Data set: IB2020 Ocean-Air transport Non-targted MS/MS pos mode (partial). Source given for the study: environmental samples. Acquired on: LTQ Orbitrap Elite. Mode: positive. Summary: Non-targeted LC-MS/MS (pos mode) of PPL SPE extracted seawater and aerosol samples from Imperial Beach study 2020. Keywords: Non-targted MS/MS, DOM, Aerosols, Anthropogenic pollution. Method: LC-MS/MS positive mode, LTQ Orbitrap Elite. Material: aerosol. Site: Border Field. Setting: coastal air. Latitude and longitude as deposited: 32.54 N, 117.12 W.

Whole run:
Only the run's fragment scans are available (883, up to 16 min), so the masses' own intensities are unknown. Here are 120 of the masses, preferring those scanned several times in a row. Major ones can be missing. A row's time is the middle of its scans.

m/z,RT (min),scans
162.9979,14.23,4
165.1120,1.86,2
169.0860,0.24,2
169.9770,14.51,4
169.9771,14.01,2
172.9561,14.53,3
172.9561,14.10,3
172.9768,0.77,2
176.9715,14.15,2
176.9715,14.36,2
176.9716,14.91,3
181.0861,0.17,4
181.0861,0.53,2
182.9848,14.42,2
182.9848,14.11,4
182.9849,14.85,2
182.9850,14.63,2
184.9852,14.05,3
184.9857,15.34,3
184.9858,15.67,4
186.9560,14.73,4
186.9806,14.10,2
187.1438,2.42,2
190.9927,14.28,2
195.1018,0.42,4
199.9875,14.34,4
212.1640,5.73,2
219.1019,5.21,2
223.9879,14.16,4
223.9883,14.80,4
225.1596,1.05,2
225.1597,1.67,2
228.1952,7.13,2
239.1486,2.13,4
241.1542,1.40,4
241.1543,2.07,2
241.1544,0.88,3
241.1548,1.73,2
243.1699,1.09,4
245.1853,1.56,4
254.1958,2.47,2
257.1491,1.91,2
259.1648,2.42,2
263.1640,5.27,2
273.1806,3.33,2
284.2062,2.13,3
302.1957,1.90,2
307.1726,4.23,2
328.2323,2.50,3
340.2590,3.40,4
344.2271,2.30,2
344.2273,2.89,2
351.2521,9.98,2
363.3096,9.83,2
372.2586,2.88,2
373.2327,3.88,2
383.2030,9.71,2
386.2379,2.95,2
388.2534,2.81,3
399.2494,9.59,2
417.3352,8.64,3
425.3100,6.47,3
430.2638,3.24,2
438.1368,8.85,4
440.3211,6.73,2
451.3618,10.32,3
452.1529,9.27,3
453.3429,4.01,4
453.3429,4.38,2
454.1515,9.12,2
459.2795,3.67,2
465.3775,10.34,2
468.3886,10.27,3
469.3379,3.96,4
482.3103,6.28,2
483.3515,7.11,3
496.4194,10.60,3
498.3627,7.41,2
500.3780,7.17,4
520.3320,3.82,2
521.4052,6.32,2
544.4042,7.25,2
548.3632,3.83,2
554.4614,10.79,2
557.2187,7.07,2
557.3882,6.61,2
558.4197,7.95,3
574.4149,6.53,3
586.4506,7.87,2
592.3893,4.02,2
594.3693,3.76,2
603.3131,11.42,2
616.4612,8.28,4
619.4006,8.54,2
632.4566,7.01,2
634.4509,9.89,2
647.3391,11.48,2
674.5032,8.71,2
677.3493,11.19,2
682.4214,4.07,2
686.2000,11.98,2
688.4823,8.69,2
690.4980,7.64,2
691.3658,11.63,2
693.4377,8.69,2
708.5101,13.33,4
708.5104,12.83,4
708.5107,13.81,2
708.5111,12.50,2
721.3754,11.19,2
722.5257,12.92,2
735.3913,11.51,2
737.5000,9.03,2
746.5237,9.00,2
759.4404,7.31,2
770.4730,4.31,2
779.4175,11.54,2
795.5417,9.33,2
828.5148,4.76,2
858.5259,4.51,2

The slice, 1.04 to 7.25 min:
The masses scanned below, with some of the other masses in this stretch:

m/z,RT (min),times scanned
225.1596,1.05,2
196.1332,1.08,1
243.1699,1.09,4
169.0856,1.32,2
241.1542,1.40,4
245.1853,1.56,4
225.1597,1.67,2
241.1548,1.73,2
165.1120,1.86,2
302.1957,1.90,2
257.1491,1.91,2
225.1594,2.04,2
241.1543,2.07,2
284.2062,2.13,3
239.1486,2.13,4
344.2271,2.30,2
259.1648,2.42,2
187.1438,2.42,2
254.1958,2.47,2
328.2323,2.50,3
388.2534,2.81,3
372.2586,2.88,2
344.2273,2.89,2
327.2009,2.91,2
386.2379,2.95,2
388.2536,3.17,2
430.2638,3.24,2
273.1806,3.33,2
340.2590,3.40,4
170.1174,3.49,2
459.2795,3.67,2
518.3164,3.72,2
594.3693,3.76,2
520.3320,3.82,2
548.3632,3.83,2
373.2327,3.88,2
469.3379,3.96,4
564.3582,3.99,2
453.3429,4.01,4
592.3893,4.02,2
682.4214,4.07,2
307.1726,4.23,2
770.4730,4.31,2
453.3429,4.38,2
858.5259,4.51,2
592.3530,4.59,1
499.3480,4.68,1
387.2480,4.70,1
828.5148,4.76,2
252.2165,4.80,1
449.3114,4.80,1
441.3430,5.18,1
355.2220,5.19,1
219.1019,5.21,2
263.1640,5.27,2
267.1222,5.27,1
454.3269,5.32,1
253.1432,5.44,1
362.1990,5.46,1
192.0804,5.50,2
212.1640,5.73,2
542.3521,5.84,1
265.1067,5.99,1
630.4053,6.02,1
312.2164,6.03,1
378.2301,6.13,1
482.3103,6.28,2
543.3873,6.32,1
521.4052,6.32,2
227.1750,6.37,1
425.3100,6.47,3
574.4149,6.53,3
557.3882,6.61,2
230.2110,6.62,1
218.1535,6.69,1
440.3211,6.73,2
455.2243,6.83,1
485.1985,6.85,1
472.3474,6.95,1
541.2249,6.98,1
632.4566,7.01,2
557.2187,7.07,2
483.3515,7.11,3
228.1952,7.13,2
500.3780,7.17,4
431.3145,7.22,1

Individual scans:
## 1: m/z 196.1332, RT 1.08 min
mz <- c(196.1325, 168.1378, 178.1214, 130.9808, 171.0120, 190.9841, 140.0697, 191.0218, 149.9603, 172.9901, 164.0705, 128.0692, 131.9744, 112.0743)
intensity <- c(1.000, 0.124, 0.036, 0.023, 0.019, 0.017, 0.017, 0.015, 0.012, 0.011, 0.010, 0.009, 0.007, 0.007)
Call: Tentative composition C11H18NO2+. (p = 0.64).
Peaks: 196.1325 = precursor; 178.1214 = C11H16NO+ loss of H2O; 168.1378 = C10H18NO+ loss of CO; 140.0697 = C7H10NO2+ loss of C4H8; 128.0692 = C6H10NO2+ loss of C5H8; 112.0743 = C6H10NO+ loss of C5H8O
Structure candidates for C11H17NO2 [M+H]+, most likely first: 0.10 4-butyl-4-methyl-2-prop-1-en-2-yl-1,3-oxazol-5-one, C=C(C)C1=NC(C)(CCCC)C(=O)O1; 0.03 4-pentyl-2-prop-1-en-2-yl-4H-1,3-oxazol-5-one, C=C(C)C1=NC(CCCCC)C(=O)O1; 0.87 none of these

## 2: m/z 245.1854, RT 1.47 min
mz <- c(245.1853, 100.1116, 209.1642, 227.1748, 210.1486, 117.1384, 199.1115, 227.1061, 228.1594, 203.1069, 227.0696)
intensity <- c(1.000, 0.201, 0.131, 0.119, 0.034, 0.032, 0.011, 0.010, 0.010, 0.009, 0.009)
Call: Ion C12H25N2O3+, likely [M+H]+ of C12H24N2O3; structure open. (p = 0.86).
Peaks: 245.1853 = precursor; 228.1594 = C12H22NO3+ loss of NH3; 227.1748 = C12H23N2O2+ loss of H2O; 210.1486 = C12H20NO2+ loss of H2O + NH3; 209.1642 = C12H21N2O+ loss of 2 H2O; 117.1384 = C6H17N2+ loss of C6H8O3; 100.1116 = C6H14N+ loss of C6H11NO3
Structure candidates for C12H24N2O3 [M+H]+, most likely first: 0.19 6-(6-aminohexylamino)-6-oxohexanoic acid, NCCCCCCNC(=O)CCCCC(=O)O (in silico); 0.81 none of these

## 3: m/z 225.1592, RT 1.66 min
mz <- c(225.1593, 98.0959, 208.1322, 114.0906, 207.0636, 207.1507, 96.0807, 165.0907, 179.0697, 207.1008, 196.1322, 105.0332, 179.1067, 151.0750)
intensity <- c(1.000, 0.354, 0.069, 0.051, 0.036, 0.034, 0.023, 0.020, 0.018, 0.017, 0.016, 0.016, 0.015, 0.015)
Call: Ion C12H21N2O2+, likely [M+H]+ of C12H20N2O2; structure open. (p = 0.85).
Peaks: 225.1593 = precursor; 208.1322 = C12H18NO2+ loss of NH3; 196.1322 = C11H18NO2+ loss of CH3N; 179.1067 = C11H15O2+ loss of CH6N2; 165.0907 = C10H13O2+ loss of C2H8N2; 151.0750 = C9H11O2+ loss of C3H10N2; 114.0906 = C6H12NO+ loss of C6H9NO; 105.0332 = C7H5O+; 98.0959 = C6H12N+ loss of C6H9NO2; 96.0807 = C6H10N+ loss of C6H11NO2

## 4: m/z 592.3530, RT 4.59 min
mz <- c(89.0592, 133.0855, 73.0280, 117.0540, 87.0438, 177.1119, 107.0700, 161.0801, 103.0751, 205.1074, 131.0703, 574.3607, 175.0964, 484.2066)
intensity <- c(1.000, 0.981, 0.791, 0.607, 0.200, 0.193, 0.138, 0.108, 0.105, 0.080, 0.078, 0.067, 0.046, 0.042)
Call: Ion C25H54NO14+, likely [M+NH4]+ of C25H50O14; structure open. (p = 0.96).
Peaks: 177.1119 = C8H17O4+; 175.0964 = C8H15O4+; 161.0801 = C7H13O4+; 133.0855 = C6H13O3+; 131.0703 = C6H11O3+; 117.0540 = C5H9O3+; 107.0700 = C4H11O3+; 103.0751 = C5H11O2+; 89.0592 = C4H9O2+; 87.0438 = C4H7O2+; 73.0280 = C3H5O2+
Structure candidates for C25H50O14 [M+NH4]+, most likely first: 0.19 O=COCCOCCOCCOCCOCCOCCOCCOCCOCCOCCOCCOCCO (in silico); 0.05 COC(=O)COCCOCCOCCOCCOCCOCCOCCOCCOCCOCCOCCO; 0.04 O=C(O)CCOCCOCCOCCOCCOCCOCCOCCOCCOCCOCCOCCO; 0.72 none of these

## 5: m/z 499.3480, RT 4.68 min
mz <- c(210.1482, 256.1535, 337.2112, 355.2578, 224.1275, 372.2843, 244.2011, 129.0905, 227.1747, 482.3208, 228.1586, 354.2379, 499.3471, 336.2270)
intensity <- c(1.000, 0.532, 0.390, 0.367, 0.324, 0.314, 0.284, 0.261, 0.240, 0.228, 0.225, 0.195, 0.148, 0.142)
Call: Ion C25H47N4O6+, likely [M+H]+ of C25H46N4O6; structure open. (p = 0.98). Class: Fatty Acyls.
Peaks: 499.3471 = precursor; 482.3208 = C25H44N3O6+ loss of NH3; 372.2843 = C19H38N3O4+ loss of C6H9NO2; 355.2578 = C19H35N2O4+ loss of C6H12N2O2; 354.2379 = C18H32N3O4+ loss of C7H15NO2; 337.2112 = C18H29N2O4+ loss of C7H18N2O2; 336.2270 = C18H30N3O3+ loss of C7H17NO3; 256.1535 = C13H22NO4+; 244.2011 = C12H26N3O2+; 228.1586 = C12H22NO3+; 227.1747 = C12H23N2O2+; 224.1275 = C12H18NO3+; 210.1482 = C12H20NO2+; 129.0905 = C7H13O2+

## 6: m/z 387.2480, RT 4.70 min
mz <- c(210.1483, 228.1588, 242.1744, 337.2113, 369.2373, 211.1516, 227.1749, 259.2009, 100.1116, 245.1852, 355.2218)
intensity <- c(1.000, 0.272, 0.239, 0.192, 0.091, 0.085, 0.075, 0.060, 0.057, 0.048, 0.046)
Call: Ion C19H35N2O6+, likely [M+H]+ of C19H34N2O6; structure open. (p = 0.97).
Peaks: 369.2373 = C19H33N2O5+ loss of H2O; 355.2218 = C18H31N2O5+ loss of CH4O; 337.2113 = C18H29N2O4+; 259.2009 = C13H27N2O3+ loss of C6H8O3; 245.1852 = C12H25N2O3+ loss of C7H10O3; 242.1744 = C13H24NO3+ loss of C6H11NO3; 228.1588 = C12H22NO3+ loss of C7H13NO3; 227.1749 = C12H23N2O2+ loss of C7H12O4; 210.1483 = C12H20NO2+ loss of C7H15NO4; 100.1116 = C6H14N+

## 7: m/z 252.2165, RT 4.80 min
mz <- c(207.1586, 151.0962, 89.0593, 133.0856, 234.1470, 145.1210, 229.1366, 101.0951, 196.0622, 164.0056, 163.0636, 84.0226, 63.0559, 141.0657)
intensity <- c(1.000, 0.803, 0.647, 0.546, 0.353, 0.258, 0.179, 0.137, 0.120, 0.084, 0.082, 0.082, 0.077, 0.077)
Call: Ion C12H30NO4+, likely [M+NH4]+ of C12H26O4; structure open. (p = 0.93). Class: Organooxygen compounds.
Peaks: 207.1586 = C10H23O4+ loss of C2H7N; 151.0962 = C6H15O4+ loss of C6H15N; 133.0856 = C6H13O3+; 101.0951 = C6H13O+; 89.0593 = C4H9O2+

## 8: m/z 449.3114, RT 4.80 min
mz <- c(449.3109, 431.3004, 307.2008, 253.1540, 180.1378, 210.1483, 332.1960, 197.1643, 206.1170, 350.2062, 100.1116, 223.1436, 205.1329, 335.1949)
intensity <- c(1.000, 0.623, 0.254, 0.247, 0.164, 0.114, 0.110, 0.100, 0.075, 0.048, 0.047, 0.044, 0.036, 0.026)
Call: Ion formula C24H41N4O4+; adduct and structure open. (p = 0.99).
Peaks: 449.3109 = precursor; 431.3004 = C24H39N4O3+ loss of H2O; 350.2062 = C18H28N3O4+ loss of C6H13N; 335.1949 = C18H27N2O4+ loss of C6H14N2; 332.1960 = C18H26N3O3+ loss of C6H15NO; 307.2008 = C17H27N2O3+ loss of C7H14N2O; 253.1540 = C13H21N2O3+ loss of C11H20N2O; 223.1436 = C12H19N2O2+; 210.1483 = C12H20NO2+; 206.1170 = C12H16NO2+; 205.1329 = C12H17N2O+; 197.1643 = C11H21N2O+; 180.1378 = C11H18NO+; 100.1116 = C6H14N+

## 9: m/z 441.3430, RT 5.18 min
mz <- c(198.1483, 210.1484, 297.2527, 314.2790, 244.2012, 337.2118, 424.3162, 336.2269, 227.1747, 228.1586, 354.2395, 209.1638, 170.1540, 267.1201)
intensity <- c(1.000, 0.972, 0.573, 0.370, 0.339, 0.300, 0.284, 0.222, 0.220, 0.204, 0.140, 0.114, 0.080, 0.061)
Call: Ion C23H45N4O4+, likely [M+H]+ of C23H44N4O4; structure open. (p = 0.95).
Peaks: 424.3162 = C23H42N3O4+ loss of NH3; 314.2790 = C17H36N3O2+ loss of C6H9NO2; 297.2527 = C17H33N2O2+ loss of C6H12N2O2; 244.2012 = C12H26N3O2+ loss of C11H19NO2; 228.1586 = C12H22NO3+; 227.1747 = C12H23N2O2+; 210.1484 = C12H20NO2+; 209.1638 = C12H21N2O+; 198.1483 = C11H20NO2+; 170.1540 = C10H20NO+

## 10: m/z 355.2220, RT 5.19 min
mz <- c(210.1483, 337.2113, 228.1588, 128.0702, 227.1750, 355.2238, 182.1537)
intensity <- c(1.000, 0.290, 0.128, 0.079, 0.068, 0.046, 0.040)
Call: Ion C18H31N2O5+, likely [M+H]+ of C18H30N2O5; structure open. (p = 0.70).
Peaks: 355.2238 = precursor; 337.2113 = C18H29N2O4+ loss of H2O; 228.1588 = C12H22NO3+ loss of C6H9NO2; 227.1750 = C12H23N2O2+ loss of C6H8O3; 210.1483 = C12H20NO2+ loss of C6H11NO3; 182.1537 = C11H20NO+ loss of C7H11NO4; 128.0702 = C6H10NO2+

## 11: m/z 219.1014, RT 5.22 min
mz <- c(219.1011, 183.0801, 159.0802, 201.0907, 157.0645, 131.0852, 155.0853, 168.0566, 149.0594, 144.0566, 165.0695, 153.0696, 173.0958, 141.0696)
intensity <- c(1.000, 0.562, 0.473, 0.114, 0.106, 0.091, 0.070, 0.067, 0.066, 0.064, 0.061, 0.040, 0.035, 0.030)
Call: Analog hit: 8-hydroxy-3-(4-oxopentyl)-3,4-dihydroisochromen-1-one | CC(=O)CCCC1Cc2cccc(O)c2C(=O)O1 | [M+H-H2O]+ | delta -12.0000 | -C. (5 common, 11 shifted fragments) That gives C13H15O3+. The link is tentative.
Peaks: 219.1011 = precursor; 201.0907 = C13H13O2+ loss of H2O; 183.0801 = C13H11O+ loss of 2 H2O; 173.0958 = C12H13O+ loss of CH2O2; 165.0695 = C13H9+ loss of 3 H2O; 159.0802 = C11H11O+ loss of C2H4O2; 157.0645 = C11H9O+ loss of C2H6O2; 155.0853 = C12H11+ loss of CH2O2 + H2O; 153.0696 = C12H9+; 149.0594 = C9H9O2+ loss of C4H6O; 144.0566 = C10H8O+•; 131.0852 = C10H11+ loss of C3H4O3

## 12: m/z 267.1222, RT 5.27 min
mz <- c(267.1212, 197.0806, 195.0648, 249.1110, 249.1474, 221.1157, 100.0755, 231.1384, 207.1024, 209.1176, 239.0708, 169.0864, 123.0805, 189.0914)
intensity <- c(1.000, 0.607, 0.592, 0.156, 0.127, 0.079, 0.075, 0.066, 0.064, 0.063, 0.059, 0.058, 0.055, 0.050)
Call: Ion formula C14H19O5+; adduct and structure open. (p = 0.99).
Peaks: 267.1212 = precursor; 249.1110 = C14H17O4+ loss of H2O; 221.1157 = C13H17O3+ loss of CH2O2; 197.0806 = C10H13O4+ loss of C4H6O; 195.0648 = C10H11O4+ loss of C4H8O; 123.0805 = C8H11O+ loss of C6H8O4

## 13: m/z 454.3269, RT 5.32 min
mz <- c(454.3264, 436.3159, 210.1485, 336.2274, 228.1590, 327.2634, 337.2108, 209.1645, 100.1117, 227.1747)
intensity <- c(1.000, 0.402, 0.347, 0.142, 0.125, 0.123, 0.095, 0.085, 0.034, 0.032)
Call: Ion C24H44N3O5+, likely [M+H]+ of C24H43N3O5; structure open. (p = 0.99).
Peaks: 454.3264 = precursor; 436.3159 = C24H42N3O4+ loss of H2O; 337.2108 = C18H29N2O4+ loss of C6H15NO; 336.2274 = C18H30N3O3+ loss of C6H14O2; 327.2634 = C18H35N2O3+ loss of C6H9NO2; 228.1590 = C12H22NO3+; 227.1747 = C12H23N2O2+; 210.1485 = C12H20NO2+; 209.1645 = C12H21N2O+; 100.1117 = C6H14N+

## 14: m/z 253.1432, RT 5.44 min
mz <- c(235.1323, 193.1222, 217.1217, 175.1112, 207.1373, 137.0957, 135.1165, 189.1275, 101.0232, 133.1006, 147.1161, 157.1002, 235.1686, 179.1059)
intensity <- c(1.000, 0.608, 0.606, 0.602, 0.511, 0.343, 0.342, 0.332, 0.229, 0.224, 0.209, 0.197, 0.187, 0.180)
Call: Ion C14H21O4+, likely [M+H]+ of C14H20O4; structure open. (p = 0.83).
Peaks: 235.1323 = C14H19O3+ loss of H2O; 217.1217 = C14H17O2+ loss of 2 H2O; 207.1373 = C13H19O2+ loss of CH2O2; 193.1222 = C12H17O2+ loss of C2H4O2; 189.1275 = C13H17O+ loss of CH2O2 + H2O; 179.1059 = C11H15O2+ loss of C3H6O2; 175.1112 = C12H15O+ loss of C2H6O3; 157.1002 = C12H13+; 147.1161 = C11H15+ loss of C3H6O4; 137.0957 = C9H13O+ loss of C5H8O3; 135.1165 = C10H15+ loss of C4H6O4; 133.1006 = C10H13+ loss of C4H8O4; 101.0232 = C4H5O3+ loss of C10H16O

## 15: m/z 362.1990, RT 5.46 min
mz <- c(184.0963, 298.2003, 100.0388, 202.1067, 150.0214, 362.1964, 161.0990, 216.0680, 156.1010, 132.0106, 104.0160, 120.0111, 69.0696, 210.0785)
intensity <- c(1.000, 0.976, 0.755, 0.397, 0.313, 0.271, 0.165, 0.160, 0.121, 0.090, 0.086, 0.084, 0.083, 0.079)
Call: Tentative composition C17H32NO5S+. (p = 0.81).
Peaks: 362.1964 = precursor; 298.2003 = C16H28NO4+ loss of CH4OS; 216.0680 = C9H14NO3S+ loss of C8H18O2; 210.0785 = C7H16NO4S+ loss of C10H16O; 202.1067 = C9H16NO4+ loss of C8H16OS; 184.0963 = C9H14NO3+ loss of C8H18O2S; 161.0990 = C8H17OS+; 156.1010 = C8H14NO2+; 150.0214 = C4H8NO3S+; 132.0106 = C4H6NO2S+; 120.0111 = C3H6NO2S+; 104.0160 = C3H6NOS+; 100.0388 = C4H6NO2+; 69.0696 = C5H9+

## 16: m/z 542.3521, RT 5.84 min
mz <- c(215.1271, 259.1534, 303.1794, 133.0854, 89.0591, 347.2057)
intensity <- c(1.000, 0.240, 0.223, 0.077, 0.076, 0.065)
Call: Ion C25H52NO11+, likely [M+NH4]+ of C25H48O11; structure open. (p = 0.94).
Peaks: 259.1534 = C13H23O5+; 215.1271 = C11H19O4+; 133.0854 = C6H13O3+; 89.0591 = C4H9O2+

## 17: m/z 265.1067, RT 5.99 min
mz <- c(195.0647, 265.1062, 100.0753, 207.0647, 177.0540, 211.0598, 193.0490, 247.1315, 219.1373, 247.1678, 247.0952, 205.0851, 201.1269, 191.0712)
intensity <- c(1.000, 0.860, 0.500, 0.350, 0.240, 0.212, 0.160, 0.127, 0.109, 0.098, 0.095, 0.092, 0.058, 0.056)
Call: Ion formula C14H17O5+; adduct and structure open. (p = 0.99).
Peaks: 265.1062 = precursor; 247.0952 = C14H15O4+ loss of H2O; 211.0598 = C10H11O5+ loss of C4H6; 207.0647 = C11H11O4+ loss of C3H6O; 205.0851 = C12H13O3+ loss of C2H4O2; 195.0647 = C10H11O4+ loss of C4H6O; 193.0490 = C10H9O4+ loss of C4H8O; 177.0540 = C10H9O3+ loss of C4H8O2

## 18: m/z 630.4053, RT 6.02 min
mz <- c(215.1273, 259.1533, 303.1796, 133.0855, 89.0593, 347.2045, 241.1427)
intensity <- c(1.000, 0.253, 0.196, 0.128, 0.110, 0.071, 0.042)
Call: Ion C29H60NO13+, likely [M+NH4]+ of C29H56O13; structure open. (p = 0.96).
Peaks: 303.1796 = C15H27O6+; 259.1533 = C13H23O5+; 241.1427 = C13H21O4+; 215.1273 = C11H19O4+; 133.0855 = C6H13O3+; 89.0593 = C4H9O2+

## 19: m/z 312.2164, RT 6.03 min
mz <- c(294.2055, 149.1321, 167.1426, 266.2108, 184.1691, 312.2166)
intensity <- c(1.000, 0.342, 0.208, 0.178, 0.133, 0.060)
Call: Ion formula C17H30NO4+; adduct and structure open. (p = 1.00).
Peaks: 312.2166 = precursor; 294.2055 = C17H28NO3+ loss of H2O; 266.2108 = C16H28NO2+ loss of CH2O2; 184.1691 = C11H22NO+ loss of C6H8O3; 167.1426 = C11H19O+ loss of C6H11NO3; 149.1321 = C11H17+ loss of C6H13NO4

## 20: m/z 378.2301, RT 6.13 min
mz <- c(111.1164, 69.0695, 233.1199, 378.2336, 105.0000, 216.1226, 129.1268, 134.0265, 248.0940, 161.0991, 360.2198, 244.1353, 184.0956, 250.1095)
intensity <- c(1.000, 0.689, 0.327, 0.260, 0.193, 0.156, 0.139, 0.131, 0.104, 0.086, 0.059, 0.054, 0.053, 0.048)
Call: Ion C18H36NO5S+, likely [M+H]+ of C18H35NO5S; structure open. (p = 0.95). Class: Carboxylic acids and derivatives.
Peaks: 378.2336 = precursor; 360.2198 = C18H34NO4S+ loss of H2O; 250.1095 = C10H20NO4S+ loss of C8H16O; 248.0940 = C10H18NO4S+ loss of C8H18O; 244.1353 = C12H22NO2S+ loss of C6H14O3; 233.1199 = C11H21O3S+ loss of C7H15NO2; 216.1226 = C10H18NO4+ loss of C8H18OS; 184.0956 = C9H14NO3+; 161.0991 = C8H17OS+; 134.0265 = C4H8NO2S+; 129.1268 = C8H17O+; 111.1164 = C8H15+; 105.0000 = C3H5O2S+; 69.0695 = C5H9+

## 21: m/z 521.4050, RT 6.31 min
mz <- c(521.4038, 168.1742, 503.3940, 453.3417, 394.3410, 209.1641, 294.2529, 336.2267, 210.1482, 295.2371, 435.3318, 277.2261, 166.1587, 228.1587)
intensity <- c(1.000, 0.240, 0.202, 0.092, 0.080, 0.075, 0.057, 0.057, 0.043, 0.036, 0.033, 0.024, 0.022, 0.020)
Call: Ion C29H53N4O4+, likely [M+H]+ of C29H52N4O4; structure open. (p = 0.82).
Peaks: 521.4038 = precursor; 503.3940 = C29H51N4O3+ loss of H2O; 453.3417 = C24H45N4O4+ loss of C5H8; 435.3318 = C24H43N4O3+ loss of C5H10O; 394.3410 = C23H44N3O2+ loss of C6H9NO2; 336.2267 = C18H30N3O3+ loss of C11H23NO; 295.2371 = C17H31N2O2+; 294.2529 = C17H32N3O+; 277.2261 = C17H29N2O+; 228.1587 = C12H22NO3+; 210.1482 = C12H20NO2+; 209.1641 = C12H21N2O+; 168.1742 = C11H22N+; 166.1587 = C11H20N+

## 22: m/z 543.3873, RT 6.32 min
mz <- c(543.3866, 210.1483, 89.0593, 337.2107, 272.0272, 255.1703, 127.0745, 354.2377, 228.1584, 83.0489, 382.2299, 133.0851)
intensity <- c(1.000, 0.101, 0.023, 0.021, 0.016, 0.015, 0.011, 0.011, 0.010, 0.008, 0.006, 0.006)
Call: Appears at about the same time as scan 21, and the two masses fit one molecule, C29H52N4O4, as [M+H]+ there and [M+Na]+ here. The ion is then C29H52N4NaO4+.
Peaks: 543.3866 = precursor; 354.2377 = C18H32N3O4+ loss of C11H20NNa; 337.2107 = C18H29N2O4+; 228.1584 = C12H22NO3+; 210.1483 = C12H20NO2+; 127.0745 = C7H11O2+; 83.0489 = C5H7O+

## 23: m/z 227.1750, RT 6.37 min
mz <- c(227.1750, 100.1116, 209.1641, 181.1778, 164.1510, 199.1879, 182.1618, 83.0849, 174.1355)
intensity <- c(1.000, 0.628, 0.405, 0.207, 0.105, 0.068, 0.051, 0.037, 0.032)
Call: Tentative composition C12H23N2O2+. (p = 0.64).
Peaks: 227.1750 = precursor; 209.1641 = C12H21N2O+ loss of H2O; 100.1116 = C6H14N+ loss of C6H9NO2; 83.0849 = C6H11+ loss of C6H12N2O2
Structure candidates for C12H22N2O2 [M+H]+, most likely first: 0.41 1,8-diazacyclotetradecane-2,7-dione, O=C1CCCCC(=O)NCCCCCCN1; 0.59 none of these

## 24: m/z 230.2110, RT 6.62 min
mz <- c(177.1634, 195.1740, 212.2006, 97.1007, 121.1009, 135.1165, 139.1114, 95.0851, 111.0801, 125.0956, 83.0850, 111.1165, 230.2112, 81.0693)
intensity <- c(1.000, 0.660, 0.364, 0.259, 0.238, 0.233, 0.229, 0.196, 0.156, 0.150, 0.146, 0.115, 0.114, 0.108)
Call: Ion formula C13H28NO2+; adduct and structure open. (p = 0.99). Class: Fatty Acyls.
Peaks: 230.2112 = precursor; 212.2006 = C13H26NO+ loss of H2O; 195.1740 = C13H23O+ loss of H2O + NH3; 177.1634 = C13H21+ loss of 2 H2O + NH3; 135.1165 = C10H15+; 125.0956 = C8H13O+; 121.1009 = C9H13+; 111.1165 = C8H15+ loss of C5H13NO2; 111.0801 = C7H11O+; 97.1007 = C7H13+ loss of C6H15NO2; 95.0851 = C7H11+; 83.0850 = C6H11+ loss of C7H17NO2; 81.0693 = C6H9+

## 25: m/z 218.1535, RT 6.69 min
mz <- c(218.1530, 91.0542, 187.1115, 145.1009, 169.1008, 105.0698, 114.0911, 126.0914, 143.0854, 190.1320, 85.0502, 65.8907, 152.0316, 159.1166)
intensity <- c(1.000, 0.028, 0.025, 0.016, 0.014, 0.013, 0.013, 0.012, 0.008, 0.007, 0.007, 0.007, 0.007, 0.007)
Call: Ion formula C14H20NO+; adduct and structure open. (p = 1.00).
Peaks: 218.1530 = precursor; 187.1115 = C13H15O+ loss of CH5N; 169.1008 = C13H13+; 159.1166 = C12H15+ loss of C2H5NO; 145.1009 = C11H13+ loss of C3H7NO; 143.0854 = C11H11+ loss of C3H9NO; 126.0914 = C7H12NO+ loss of C7H8; 114.0911 = C6H12NO+ loss of C8H8; 105.0698 = C8H9+ loss of C6H11NO; 91.0542 = C7H7+ loss of C7H13NO

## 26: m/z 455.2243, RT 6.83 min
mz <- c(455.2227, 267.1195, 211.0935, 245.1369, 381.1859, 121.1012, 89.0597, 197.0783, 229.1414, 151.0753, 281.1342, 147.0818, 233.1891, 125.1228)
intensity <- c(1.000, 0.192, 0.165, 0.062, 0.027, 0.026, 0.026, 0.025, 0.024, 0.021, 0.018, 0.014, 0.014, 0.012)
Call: Ion C21H36NaO9+, likely [M+Na]+ of C21H36O9; structure open. (p = 0.94).
Peaks: 455.2227 = precursor; 381.1859 = C18H30NaO7+ loss of C3H6O2; 281.1342 = C13H22NaO5+ loss of C8H14O4; 267.1195 = C12H20NaO5+ loss of C9H16O4; 245.1369 = C12H21O5+; 233.1891 = C16H25O+; 211.0935 = C9H16NaO4+; 197.0783 = C8H14NaO4+; 151.0753 = C9H11O2+; 121.1012 = C9H13+; 89.0597 = C4H9O2+

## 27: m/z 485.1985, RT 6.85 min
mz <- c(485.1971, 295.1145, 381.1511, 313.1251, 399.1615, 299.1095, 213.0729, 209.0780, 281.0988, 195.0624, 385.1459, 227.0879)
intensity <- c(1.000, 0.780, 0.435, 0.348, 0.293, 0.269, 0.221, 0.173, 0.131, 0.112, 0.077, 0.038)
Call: Ion C21H34NaO11+, likely [M+Na]+ of C21H34O11; structure open. (p = 1.00). Class: Carboxylic acids and derivatives.
Peaks: 485.1971 = precursor; 399.1615 = C17H28NaO9+ loss of C4H6O2; 385.1459 = C16H26NaO9+ loss of C5H8O2; 381.1511 = C17H26NaO8+ loss of C4H8O3; 313.1251 = C13H22NaO7+ loss of C8H12O4; 299.1095 = C12H20NaO7+ loss of C9H14O4; 295.1145 = C13H20NaO6+ loss of C8H14O5; 281.0988 = C12H18NaO6+; 227.0879 = C9H16NaO5+; 213.0729 = C8H14NaO5+; 209.0780 = C9H14NaO4+; 195.0624 = C8H12NaO4+
Structure candidates for C21H34O11 [M+Na]+, most likely first: 0.20 COC(=O)CC(C)OC(=O)CC(C)OC(=O)CC(C)OC(=O)CC(C)OC(=O)CC(C)O (in silico); 0.80 none of these

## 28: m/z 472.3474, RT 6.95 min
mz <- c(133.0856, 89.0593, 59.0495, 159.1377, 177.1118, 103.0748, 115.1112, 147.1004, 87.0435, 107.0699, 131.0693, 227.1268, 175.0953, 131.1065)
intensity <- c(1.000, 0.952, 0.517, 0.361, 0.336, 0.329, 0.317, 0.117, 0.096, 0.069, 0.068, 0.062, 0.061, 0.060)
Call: Ion C22H50NO9+, likely [M+NH4]+ of C22H46O9; structure open. (p = 0.95).
Peaks: 227.1268 = C12H19O4+; 177.1118 = C8H17O4+; 175.0953 = C8H15O4+; 159.1377 = C9H19O2+; 147.1004 = C7H15O3+; 133.0856 = C6H13O3+; 131.1065 = C7H15O2+; 131.0693 = C6H11O3+; 115.1112 = C7H15O+; 107.0699 = C4H11O3+; 103.0748 = C5H11O2+; 89.0593 = C4H9O2+; 87.0435 = C4H7O2+; 59.0495 = C3H7O+

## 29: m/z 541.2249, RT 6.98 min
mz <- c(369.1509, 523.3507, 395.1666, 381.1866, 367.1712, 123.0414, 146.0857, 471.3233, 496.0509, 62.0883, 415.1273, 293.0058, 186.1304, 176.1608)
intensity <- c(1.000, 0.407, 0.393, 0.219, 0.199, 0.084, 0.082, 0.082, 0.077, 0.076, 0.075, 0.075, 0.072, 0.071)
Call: Ion C24H38NaO12+, likely [M+Na]+ of C24H38O12; structure open. (p = 0.92). Class: Carboxylic acids and derivatives. A better scan would help confirm this.
Peaks: 395.1666 = C18H28NaO8+ loss of C6H10O4; 381.1866 = C18H30NaO7+ loss of C6H8O5; 369.1509 = C16H26NaO8+ loss of C8H12O4; 367.1712 = C17H28NaO7+ loss of C7H10O5; 123.0414 = C5H8NaO2+
Structure candidates for C24H38O12 [M+Na]+, most likely first: 0.14 O=C(O)CCCCC(=O)OCCOC(=O)CCCCCCC(=O)OCCOC(=O)CCCCC(=O)O (in silico); 0.86 none of these

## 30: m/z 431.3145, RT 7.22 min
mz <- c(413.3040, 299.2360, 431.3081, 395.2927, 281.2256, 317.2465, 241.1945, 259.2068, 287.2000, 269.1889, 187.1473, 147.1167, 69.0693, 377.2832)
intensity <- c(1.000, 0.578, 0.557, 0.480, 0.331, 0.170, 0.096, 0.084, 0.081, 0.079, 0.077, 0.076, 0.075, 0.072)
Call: Level 3: C27H42O4 | [M+H]+ | Hecogenin or isomer | CC1CCC2(OC1)OC1CC3C4CCC5CC(O)CCC5(C)C4CC(=O)C3(C)C1C2C.
Peaks: 413.3040 = C27H41O3+ loss of H2O; 395.2927 = C27H39O2+ loss of 2 H2O; 317.2465 = C21H33O2+ loss of C6H10O2; 299.2360 = C21H31O+ loss of C6H12O3; 281.2256 = C21H29+ loss of C6H14O4; 187.1473 = C14H19+; 147.1167 = C11H15+; 69.0693 = C5H9+

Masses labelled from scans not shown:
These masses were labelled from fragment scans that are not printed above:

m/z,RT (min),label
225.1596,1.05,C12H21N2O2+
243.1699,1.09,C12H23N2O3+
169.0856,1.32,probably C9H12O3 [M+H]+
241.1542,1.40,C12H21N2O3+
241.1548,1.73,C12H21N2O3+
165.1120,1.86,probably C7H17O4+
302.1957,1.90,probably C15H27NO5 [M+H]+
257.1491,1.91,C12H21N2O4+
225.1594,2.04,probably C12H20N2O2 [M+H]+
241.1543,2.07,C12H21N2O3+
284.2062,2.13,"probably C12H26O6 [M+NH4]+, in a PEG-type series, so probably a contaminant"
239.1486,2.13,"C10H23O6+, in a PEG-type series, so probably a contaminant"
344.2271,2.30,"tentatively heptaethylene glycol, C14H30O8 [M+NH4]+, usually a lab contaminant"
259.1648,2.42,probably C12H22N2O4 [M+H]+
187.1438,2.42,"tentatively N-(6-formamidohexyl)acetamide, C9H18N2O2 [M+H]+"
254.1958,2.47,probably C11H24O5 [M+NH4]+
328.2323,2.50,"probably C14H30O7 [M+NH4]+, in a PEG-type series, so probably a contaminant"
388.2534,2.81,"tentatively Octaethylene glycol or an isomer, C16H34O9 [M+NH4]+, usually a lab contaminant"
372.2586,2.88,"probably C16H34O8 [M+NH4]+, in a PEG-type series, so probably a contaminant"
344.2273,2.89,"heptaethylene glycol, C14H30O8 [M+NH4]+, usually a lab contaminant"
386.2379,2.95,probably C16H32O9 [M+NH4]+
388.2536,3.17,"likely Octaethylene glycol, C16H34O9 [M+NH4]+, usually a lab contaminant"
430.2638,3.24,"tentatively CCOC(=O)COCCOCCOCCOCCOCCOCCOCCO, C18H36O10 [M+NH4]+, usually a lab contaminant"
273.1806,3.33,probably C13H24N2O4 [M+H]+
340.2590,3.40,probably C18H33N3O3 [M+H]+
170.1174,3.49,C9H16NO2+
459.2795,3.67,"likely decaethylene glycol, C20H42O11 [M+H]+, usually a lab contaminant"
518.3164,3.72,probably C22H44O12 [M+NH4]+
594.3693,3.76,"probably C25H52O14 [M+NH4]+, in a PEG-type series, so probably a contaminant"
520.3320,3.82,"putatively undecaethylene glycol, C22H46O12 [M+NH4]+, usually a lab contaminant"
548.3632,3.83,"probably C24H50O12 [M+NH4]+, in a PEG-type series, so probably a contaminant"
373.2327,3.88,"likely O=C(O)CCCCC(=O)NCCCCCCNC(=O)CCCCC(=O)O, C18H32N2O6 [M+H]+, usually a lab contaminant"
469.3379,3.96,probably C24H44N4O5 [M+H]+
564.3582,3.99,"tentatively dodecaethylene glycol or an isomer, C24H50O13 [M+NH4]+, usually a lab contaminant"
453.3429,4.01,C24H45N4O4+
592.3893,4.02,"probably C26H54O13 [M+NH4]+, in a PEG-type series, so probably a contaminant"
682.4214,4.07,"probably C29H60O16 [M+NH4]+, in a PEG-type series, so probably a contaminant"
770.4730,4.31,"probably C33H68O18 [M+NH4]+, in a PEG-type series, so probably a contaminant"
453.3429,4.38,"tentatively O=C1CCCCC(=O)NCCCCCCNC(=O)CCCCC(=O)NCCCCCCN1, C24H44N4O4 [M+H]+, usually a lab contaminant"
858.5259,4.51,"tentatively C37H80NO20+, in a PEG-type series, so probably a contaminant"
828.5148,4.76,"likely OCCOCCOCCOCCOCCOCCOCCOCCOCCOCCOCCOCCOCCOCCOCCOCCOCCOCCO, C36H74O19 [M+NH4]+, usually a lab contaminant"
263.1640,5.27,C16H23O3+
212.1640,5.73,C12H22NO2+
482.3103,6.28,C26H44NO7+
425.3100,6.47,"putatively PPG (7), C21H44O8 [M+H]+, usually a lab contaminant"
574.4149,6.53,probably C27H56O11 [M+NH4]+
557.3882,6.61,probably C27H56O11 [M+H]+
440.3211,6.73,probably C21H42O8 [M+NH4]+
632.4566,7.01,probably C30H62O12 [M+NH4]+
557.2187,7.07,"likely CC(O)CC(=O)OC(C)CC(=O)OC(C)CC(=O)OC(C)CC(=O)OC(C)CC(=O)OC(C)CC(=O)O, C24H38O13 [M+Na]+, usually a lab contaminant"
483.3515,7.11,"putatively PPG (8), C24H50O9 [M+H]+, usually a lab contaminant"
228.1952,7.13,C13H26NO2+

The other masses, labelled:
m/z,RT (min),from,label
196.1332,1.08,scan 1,tentatively C11H18NO2+
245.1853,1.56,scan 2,probably C12H24N2O3 [M+H]+
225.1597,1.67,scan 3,probably C12H20N2O2 [M+H]+
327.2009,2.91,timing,"probably [M+H]+ of the molecule that gives 344.2273 (heptaethylene glycol), usually a lab contaminant"
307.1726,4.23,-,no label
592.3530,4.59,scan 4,probably C25H50O14 [M+NH4]+
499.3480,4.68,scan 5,probably C25H46N4O6 [M+H]+
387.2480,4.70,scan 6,probably C19H34N2O6 [M+H]+
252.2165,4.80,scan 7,probably C12H26O4 [M+NH4]+
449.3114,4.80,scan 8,C24H41N4O4+
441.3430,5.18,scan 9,probably C23H44N4O4 [M+H]+
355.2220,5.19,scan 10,probably C18H30N2O5 [M+H]+
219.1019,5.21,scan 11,C13H15O3+
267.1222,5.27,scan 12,C14H19O5+
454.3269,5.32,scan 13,probably C24H43N3O5 [M+H]+
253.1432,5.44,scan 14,probably C14H20O4 [M+H]+
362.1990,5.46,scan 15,tentatively C17H32NO5S+
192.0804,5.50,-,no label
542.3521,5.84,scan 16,probably C25H48O11 [M+NH4]+
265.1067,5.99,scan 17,C14H17O5+
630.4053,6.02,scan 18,probably C29H56O13 [M+NH4]+
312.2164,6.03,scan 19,C17H30NO4+
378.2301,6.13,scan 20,probably C18H35NO5S [M+H]+
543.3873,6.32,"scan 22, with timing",probably [M+Na]+ of the molecule that gives 521.4052 (C29H52N4O4)
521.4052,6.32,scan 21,probably C29H52N4O4 [M+H]+
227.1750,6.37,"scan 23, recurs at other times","tentatively C12H23N2O2+ (perhaps background, or a peak's tail)"
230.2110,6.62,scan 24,C13H28NO2+
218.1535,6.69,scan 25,C14H20NO+
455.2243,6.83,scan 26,probably C21H36O9 [M+Na]+
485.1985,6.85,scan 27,probably C21H34O11 [M+Na]+
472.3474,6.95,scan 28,probably C22H46O9 [M+NH4]+
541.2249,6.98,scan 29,probably C24H38O12 [M+Na]+
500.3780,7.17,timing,"probably [M+NH4]+ of the molecule that gives 483.3515 (putatively PPG (8)), usually a lab contaminant"
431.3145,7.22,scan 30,"tentatively Hecogenin or an isomer, C27H42O4 [M+H]+"

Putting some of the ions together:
- At 2.89 min, 2 masses probably come from one molecule, heptaethylene glycol (C14H30O8), usually a lab contaminant: 344.2273 [M+NH4]+ and 327.2009 [M+H]+.
- At 6.32 min, 2 masses probably come from one molecule, C29H52N4O4: 521.4052 [M+H]+ and 543.3873 [M+Na]+.
- At 7.11 min, 2 masses probably come from one molecule, putatively PPG (8) (C24H50O9), usually a lab contaminant: 483.3515 [M+H]+ and 500.3780 [M+NH4]+.